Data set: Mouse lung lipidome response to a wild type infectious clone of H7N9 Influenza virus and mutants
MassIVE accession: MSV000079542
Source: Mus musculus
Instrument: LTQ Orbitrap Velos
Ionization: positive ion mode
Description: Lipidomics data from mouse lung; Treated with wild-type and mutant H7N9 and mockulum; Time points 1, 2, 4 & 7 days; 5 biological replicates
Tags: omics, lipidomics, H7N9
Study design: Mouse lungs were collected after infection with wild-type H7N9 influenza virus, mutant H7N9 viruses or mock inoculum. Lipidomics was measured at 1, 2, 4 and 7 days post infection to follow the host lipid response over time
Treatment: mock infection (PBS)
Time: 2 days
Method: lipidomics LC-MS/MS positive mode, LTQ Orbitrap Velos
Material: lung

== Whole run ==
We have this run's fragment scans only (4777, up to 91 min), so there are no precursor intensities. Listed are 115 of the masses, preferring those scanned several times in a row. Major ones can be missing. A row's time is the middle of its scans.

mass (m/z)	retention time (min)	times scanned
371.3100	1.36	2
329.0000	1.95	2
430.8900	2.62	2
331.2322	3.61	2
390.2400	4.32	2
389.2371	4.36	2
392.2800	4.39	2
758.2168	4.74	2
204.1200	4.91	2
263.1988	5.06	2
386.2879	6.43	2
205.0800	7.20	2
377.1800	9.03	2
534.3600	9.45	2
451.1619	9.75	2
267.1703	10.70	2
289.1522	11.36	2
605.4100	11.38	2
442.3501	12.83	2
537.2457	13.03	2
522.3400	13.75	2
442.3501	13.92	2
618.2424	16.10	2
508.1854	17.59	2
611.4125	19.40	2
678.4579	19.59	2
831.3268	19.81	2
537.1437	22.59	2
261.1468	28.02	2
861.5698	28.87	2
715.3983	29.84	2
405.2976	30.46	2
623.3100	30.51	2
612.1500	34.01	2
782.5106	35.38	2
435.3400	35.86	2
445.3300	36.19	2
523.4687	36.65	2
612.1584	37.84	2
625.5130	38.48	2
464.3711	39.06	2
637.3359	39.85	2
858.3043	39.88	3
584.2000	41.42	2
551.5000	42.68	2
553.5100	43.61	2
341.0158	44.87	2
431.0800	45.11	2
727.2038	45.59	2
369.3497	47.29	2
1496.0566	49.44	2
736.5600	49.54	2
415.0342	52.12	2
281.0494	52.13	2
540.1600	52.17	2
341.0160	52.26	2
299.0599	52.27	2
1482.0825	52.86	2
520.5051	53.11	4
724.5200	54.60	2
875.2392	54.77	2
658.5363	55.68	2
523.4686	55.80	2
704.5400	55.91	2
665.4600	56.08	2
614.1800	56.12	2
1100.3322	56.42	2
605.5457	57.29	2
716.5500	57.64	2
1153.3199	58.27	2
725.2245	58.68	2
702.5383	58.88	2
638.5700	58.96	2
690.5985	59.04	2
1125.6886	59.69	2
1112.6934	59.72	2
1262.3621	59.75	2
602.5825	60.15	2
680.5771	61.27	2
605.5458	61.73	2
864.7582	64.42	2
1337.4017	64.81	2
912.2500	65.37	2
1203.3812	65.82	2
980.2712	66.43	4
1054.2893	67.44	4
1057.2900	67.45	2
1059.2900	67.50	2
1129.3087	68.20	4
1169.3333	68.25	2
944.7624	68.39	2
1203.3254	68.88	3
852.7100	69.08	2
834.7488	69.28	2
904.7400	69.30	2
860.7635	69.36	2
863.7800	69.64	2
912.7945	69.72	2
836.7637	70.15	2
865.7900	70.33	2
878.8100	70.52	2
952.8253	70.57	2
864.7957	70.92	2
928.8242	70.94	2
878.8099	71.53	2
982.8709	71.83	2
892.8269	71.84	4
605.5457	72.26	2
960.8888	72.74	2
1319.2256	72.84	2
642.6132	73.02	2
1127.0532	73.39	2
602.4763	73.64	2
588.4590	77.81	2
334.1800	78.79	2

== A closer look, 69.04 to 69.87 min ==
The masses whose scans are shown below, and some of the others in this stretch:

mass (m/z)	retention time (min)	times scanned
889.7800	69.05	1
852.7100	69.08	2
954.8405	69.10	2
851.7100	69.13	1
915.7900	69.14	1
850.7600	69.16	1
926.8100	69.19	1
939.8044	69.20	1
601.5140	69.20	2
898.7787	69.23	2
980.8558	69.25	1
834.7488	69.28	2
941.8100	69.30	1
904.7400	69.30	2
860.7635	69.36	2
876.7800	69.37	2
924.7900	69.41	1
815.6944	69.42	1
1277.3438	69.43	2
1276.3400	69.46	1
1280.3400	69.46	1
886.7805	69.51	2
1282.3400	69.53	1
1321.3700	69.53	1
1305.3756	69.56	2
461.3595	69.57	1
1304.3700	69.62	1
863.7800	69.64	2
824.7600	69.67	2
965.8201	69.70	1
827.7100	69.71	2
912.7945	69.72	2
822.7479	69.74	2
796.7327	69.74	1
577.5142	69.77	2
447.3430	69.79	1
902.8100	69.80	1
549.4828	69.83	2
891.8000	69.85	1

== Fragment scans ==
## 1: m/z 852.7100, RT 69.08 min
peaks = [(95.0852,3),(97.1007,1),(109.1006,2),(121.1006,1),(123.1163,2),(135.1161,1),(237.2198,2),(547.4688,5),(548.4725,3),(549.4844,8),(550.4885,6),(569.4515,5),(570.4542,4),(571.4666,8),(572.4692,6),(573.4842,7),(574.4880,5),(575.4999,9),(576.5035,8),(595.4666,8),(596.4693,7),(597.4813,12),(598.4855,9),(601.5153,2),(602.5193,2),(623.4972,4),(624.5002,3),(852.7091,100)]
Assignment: Tentative composition C53H96NaO6+.

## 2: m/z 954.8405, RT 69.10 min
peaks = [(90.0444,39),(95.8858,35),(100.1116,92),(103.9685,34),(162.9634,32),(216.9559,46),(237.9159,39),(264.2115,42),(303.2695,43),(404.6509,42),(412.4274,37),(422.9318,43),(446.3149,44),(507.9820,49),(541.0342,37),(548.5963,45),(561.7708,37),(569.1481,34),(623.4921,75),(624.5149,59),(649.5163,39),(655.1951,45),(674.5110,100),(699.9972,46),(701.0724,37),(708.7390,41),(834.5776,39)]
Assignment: Tentative composition C61H112NO6+.

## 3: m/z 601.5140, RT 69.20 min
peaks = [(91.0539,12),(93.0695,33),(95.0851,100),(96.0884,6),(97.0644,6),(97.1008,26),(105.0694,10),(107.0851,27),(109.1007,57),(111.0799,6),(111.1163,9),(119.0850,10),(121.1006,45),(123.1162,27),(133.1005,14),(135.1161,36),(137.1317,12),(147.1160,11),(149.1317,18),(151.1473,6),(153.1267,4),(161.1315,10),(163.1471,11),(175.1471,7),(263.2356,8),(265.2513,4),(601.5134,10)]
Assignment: Tentative composition C39H69O4+.
Peak formulas, by exact mass:
91.0539 C7H7+
93.0695 C7H9+
95.0851 C7H11+
97.0644 C6H9O+
97.1008 C7H13+
105.0694 C8H9+
107.0851 C8H11+
109.1007 C8H13+
111.0799 C7H11O+
111.1163 C8H15+
119.0850 C9H11+
121.1006 C9H13+
123.1162 C9H15+
133.1005 C10H13+
135.1161 C10H15+
137.1317 C10H17+
147.1160 C11H15+
149.1317 C11H17+
151.1473 C11H19+
153.1267 C10H17O+
161.1315 C12H17+
163.1471 C12H19+
175.1471 C13H19+
263.2356 C18H31O+
265.2513 C18H33O+
601.5134 C39H69O4+ precursor

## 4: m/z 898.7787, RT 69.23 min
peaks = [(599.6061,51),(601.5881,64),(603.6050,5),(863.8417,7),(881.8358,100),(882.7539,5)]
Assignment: Tentative composition C57H104NO6+. This scan alone may not settle the call.

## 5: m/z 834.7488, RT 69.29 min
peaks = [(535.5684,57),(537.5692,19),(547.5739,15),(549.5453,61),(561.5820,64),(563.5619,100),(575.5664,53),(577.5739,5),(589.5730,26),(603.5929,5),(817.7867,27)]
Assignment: Tentative composition C52H100NO6+.

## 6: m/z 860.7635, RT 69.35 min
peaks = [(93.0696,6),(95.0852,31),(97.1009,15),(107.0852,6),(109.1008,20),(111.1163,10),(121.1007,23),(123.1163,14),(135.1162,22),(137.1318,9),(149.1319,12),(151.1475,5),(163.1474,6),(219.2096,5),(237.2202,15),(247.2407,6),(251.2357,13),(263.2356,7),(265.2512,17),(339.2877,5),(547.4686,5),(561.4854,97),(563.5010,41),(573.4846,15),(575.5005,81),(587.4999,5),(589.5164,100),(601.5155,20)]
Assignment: Lipid: TG 51:3 (C54H98O6, [M+NH4]+). Sum composition; the individual chains are not resolved.
Peak formulas, by exact mass:
93.0696 C7H9+
95.0852 C7H11+
97.1009 C7H13+
107.0852 C8H11+
109.1008 C8H13+
111.1163 C8H15+
121.1007 C9H13+
123.1163 C9H15+
135.1162 C10H15+
137.1318 C10H17+
149.1319 C11H17+
151.1475 C11H19+
163.1474 C12H19+
219.2096 C16H27+
237.2202 C16H29O+
247.2407 C18H31+
251.2357 C17H31O+
263.2356 C18H31O+
265.2512 C18H33O+
339.2877 C21H39O3+
547.4686 C35H63O4+
561.4854 C36H65O4+
563.5010 C36H67O4+
573.4846 C37H65O4+
575.5005 C37H67O4+
587.4999 C38H67O4+
589.5164 C38H69O4+
601.5155 C39H69O4+

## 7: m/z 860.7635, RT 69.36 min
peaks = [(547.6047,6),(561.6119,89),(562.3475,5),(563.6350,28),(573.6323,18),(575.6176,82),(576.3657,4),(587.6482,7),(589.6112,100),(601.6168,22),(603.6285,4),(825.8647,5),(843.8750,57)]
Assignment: Tentative composition C54H102NO6+.

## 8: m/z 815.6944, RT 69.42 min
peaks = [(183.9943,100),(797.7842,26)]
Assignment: Ion formula C47H96N2O6P+; adduct and structure open.

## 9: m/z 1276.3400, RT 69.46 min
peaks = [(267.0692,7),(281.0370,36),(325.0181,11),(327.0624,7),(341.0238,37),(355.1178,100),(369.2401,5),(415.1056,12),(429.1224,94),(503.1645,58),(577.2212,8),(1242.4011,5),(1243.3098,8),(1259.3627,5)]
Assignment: Likely siloxane background ion. This scan alone may not settle the call.

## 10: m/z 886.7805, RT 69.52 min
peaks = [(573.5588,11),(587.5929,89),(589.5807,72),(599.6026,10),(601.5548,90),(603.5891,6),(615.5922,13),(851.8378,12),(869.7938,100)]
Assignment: Tentative composition C56H104NO6+.

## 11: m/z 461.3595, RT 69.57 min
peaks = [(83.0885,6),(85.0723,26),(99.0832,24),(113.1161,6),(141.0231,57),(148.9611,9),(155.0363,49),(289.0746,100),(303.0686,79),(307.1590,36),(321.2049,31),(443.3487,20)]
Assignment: Ion formula C29H49O4+; adduct and structure open. This scan alone may not settle the call. Some main peaks are unassigned, so the spectrum may be mixed.

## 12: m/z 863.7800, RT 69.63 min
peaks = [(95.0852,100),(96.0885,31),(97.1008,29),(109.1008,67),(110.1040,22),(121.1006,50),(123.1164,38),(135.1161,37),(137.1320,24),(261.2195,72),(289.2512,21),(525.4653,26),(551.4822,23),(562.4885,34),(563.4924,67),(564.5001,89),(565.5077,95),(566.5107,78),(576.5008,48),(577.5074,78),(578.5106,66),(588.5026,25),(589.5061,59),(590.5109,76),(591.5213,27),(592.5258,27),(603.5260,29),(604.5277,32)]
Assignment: Small ions: 137.1320 C10H17+, 135.1161 C10H15+, 123.1164 C9H15+, 121.1006 C9H13+, 109.1008 C8H13+, 97.1008 C7H13+, 95.0852 C7H11+. No formula scored well. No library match.

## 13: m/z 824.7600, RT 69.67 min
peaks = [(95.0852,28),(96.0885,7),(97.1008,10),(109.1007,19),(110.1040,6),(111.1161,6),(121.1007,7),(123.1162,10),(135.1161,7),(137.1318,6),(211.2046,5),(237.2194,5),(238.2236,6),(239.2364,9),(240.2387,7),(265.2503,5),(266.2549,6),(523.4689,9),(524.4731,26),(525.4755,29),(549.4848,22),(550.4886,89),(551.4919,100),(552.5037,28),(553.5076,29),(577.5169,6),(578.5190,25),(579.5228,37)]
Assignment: Small ions: 137.1318 C10H17+, 135.1161 C10H15+, 123.1162 C9H15+, 121.1007 C9H13+, 111.1161 C8H15+, 109.1007 C8H13+, 97.1008 C7H13+, 95.0852 C7H11+. No formula scored well. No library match.

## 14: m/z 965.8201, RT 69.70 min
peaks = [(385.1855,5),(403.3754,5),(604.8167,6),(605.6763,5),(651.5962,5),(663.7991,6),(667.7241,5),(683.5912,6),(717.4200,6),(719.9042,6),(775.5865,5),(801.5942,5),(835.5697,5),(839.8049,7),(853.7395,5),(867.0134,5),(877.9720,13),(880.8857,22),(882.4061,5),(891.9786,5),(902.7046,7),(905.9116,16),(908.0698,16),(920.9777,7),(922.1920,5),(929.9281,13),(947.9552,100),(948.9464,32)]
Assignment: Tentative composition C61H109N2O6+. This ion alone may not settle the call.

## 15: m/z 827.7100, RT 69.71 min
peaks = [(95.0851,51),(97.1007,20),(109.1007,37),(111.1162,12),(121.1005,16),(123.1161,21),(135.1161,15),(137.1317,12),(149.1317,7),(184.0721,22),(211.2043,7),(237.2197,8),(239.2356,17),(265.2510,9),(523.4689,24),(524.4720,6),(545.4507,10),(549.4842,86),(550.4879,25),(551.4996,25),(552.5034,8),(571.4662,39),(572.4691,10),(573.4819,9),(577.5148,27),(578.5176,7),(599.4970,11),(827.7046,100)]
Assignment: Small ions: 149.1317 C11H17+, 137.1317 C10H17+, 135.1161 C10H15+, 123.1161 C9H15+, 121.1005 C9H13+, 111.1162 C8H15+, 109.1007 C8H13+, 97.1007 C7H13+, 95.0851 C7H11+. No formula scored well. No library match.

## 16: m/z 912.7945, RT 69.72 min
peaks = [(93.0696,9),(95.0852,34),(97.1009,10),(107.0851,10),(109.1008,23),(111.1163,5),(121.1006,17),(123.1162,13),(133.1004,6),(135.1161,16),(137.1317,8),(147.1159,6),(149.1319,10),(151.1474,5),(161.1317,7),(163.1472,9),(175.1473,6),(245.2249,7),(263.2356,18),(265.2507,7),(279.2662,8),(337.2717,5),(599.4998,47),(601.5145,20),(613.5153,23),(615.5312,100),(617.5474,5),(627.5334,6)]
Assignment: Lipid: TG 55:5 (C58H102O6, [M+NH4]+). Only the total of carbons and double bonds is known.
Peak formulas, by exact mass:
93.0696 C7H9+
95.0852 C7H11+
97.1009 C7H13+
107.0851 C8H11+
109.1008 C8H13+
111.1163 C8H15+
121.1006 C9H13+
123.1162 C9H15+
133.1004 C10H13+
135.1161 C10H15+
137.1317 C10H17+
147.1159 C11H15+
149.1319 C11H17+
151.1474 C11H19+
161.1317 C12H17+
163.1472 C12H19+
175.1473 C13H19+
245.2249 C18H29+
263.2356 C18H31O+
265.2507 C18H33O+
279.2662 C19H35O+
337.2717 C21H37O3+
599.4998 C39H67O4+
601.5145 C39H69O4+
613.5153 C40H69O4+
615.5312 C40H71O4+
617.5474 C40H73O4+
627.5334 C41H71O4+

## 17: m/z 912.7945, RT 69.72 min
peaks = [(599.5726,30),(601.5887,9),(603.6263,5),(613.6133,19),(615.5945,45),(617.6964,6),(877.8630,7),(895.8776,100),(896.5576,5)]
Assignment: Tentative composition C58H106NO6+. This scan alone may not settle the call. Some main peaks are unassigned, so the spectrum may be mixed.

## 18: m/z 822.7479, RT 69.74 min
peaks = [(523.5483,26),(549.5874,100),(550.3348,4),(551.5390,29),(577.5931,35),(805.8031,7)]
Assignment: Tentative composition C51H100NO6+. This scan alone may not settle the call.

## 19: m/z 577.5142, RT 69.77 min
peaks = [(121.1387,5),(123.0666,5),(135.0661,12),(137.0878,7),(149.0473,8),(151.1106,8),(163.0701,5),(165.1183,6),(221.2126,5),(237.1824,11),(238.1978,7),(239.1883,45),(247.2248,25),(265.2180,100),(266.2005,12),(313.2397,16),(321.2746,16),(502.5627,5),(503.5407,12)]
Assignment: Ion formula C37H69O4+; adduct and structure open. This scan alone may not settle the call.

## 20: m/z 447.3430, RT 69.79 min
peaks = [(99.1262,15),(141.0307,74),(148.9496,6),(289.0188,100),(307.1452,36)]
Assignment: Tentative composition C28H47O4+. This scan alone may not settle the call. Some main peaks are unassigned, so the spectrum may be mixed.

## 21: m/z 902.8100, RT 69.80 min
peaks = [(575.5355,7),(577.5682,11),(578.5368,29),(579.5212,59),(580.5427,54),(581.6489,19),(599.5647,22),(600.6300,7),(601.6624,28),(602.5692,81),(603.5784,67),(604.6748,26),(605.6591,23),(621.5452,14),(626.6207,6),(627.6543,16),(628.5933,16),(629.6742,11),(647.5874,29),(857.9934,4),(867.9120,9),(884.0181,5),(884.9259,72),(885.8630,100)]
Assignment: Tentative composition C57H108NO6+.

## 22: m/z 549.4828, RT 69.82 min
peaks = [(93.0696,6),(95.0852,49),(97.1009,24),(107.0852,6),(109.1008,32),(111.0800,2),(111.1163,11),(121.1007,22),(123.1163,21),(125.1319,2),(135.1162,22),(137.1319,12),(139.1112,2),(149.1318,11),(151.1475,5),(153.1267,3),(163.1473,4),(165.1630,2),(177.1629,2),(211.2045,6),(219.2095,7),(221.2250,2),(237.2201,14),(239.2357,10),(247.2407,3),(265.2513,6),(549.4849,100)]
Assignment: Ion formula C35H65O4+; adduct and structure open.
Peak formulas, by exact mass:
93.0696 C7H9+
95.0852 C7H11+
97.1009 C7H13+
107.0852 C8H11+
109.1008 C8H13+
111.0800 C7H11O+
111.1163 C8H15+
121.1007 C9H13+
123.1163 C9H15+
125.1319 C9H17+
135.1162 C10H15+
137.1319 C10H17+
139.1112 C9H15O+
149.1318 C11H17+
151.1475 C11H19+
153.1267 C10H17O+
163.1473 C12H19+
165.1630 C12H21+
177.1629 C13H21+
211.2045 C14H27O+
219.2095 C16H27+
221.2250 C16H29+
237.2201 C16H29O+
239.2357 C16H31O+
247.2407 C18H31+
265.2513 C18H33O+
549.4849 C35H65O4+ precursor

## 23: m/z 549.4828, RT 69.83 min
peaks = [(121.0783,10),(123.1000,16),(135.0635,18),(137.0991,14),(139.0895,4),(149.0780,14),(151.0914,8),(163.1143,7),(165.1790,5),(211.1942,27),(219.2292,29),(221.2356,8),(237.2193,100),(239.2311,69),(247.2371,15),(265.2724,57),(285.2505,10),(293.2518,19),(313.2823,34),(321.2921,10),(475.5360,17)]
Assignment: Ion formula C35H65O4+; adduct and structure open. This scan alone may not settle the call.

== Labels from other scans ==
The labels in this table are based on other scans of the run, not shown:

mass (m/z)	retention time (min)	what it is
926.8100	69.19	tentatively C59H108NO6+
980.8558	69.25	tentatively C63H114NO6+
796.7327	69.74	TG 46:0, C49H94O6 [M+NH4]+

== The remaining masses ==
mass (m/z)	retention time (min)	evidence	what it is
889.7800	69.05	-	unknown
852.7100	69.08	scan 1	perhaps an isotope peak of C53H96NaO6+
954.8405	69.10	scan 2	tentatively C61H112NO6+
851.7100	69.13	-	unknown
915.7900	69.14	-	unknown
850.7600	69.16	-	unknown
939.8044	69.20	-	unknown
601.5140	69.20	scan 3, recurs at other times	tentatively C39H69O4+ (perhaps background, or a peak's tail)
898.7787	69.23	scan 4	tentatively C57H104NO6+
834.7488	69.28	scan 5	tentatively C52H100NO6+
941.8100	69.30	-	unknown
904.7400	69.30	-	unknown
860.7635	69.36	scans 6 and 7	TG 51:3, C54H98O6 [M+NH4]+
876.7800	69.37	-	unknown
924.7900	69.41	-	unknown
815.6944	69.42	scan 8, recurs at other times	probably C47H96N2O6P+ (perhaps background, or a peak's tail)
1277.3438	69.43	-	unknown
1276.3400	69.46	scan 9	probably a siloxane background ion
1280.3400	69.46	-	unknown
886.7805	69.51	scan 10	tentatively C56H104NO6+
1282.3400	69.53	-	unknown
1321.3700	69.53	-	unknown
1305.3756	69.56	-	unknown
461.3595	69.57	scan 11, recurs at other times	probably C29H49O4+ (the spectrum may be mixed) (perhaps background, or a peak's tail)
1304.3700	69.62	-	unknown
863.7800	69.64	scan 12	unknown
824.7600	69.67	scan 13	unknown
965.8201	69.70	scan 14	tentatively C61H109N2O6+
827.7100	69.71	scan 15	unknown
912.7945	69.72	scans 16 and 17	TG 55:5, C58H102O6 [M+NH4]+
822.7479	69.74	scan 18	tentatively C51H100NO6+
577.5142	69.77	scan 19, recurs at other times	probably C37H69O4+ (perhaps background, or a peak's tail)
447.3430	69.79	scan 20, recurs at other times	tentatively C28H47O4+ (the spectrum may be mixed) (perhaps background, or a peak's tail)
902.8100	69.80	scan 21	tentatively C57H108NO6+
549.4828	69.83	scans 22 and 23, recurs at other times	C35H65O4+ (perhaps background, or a peak's tail)
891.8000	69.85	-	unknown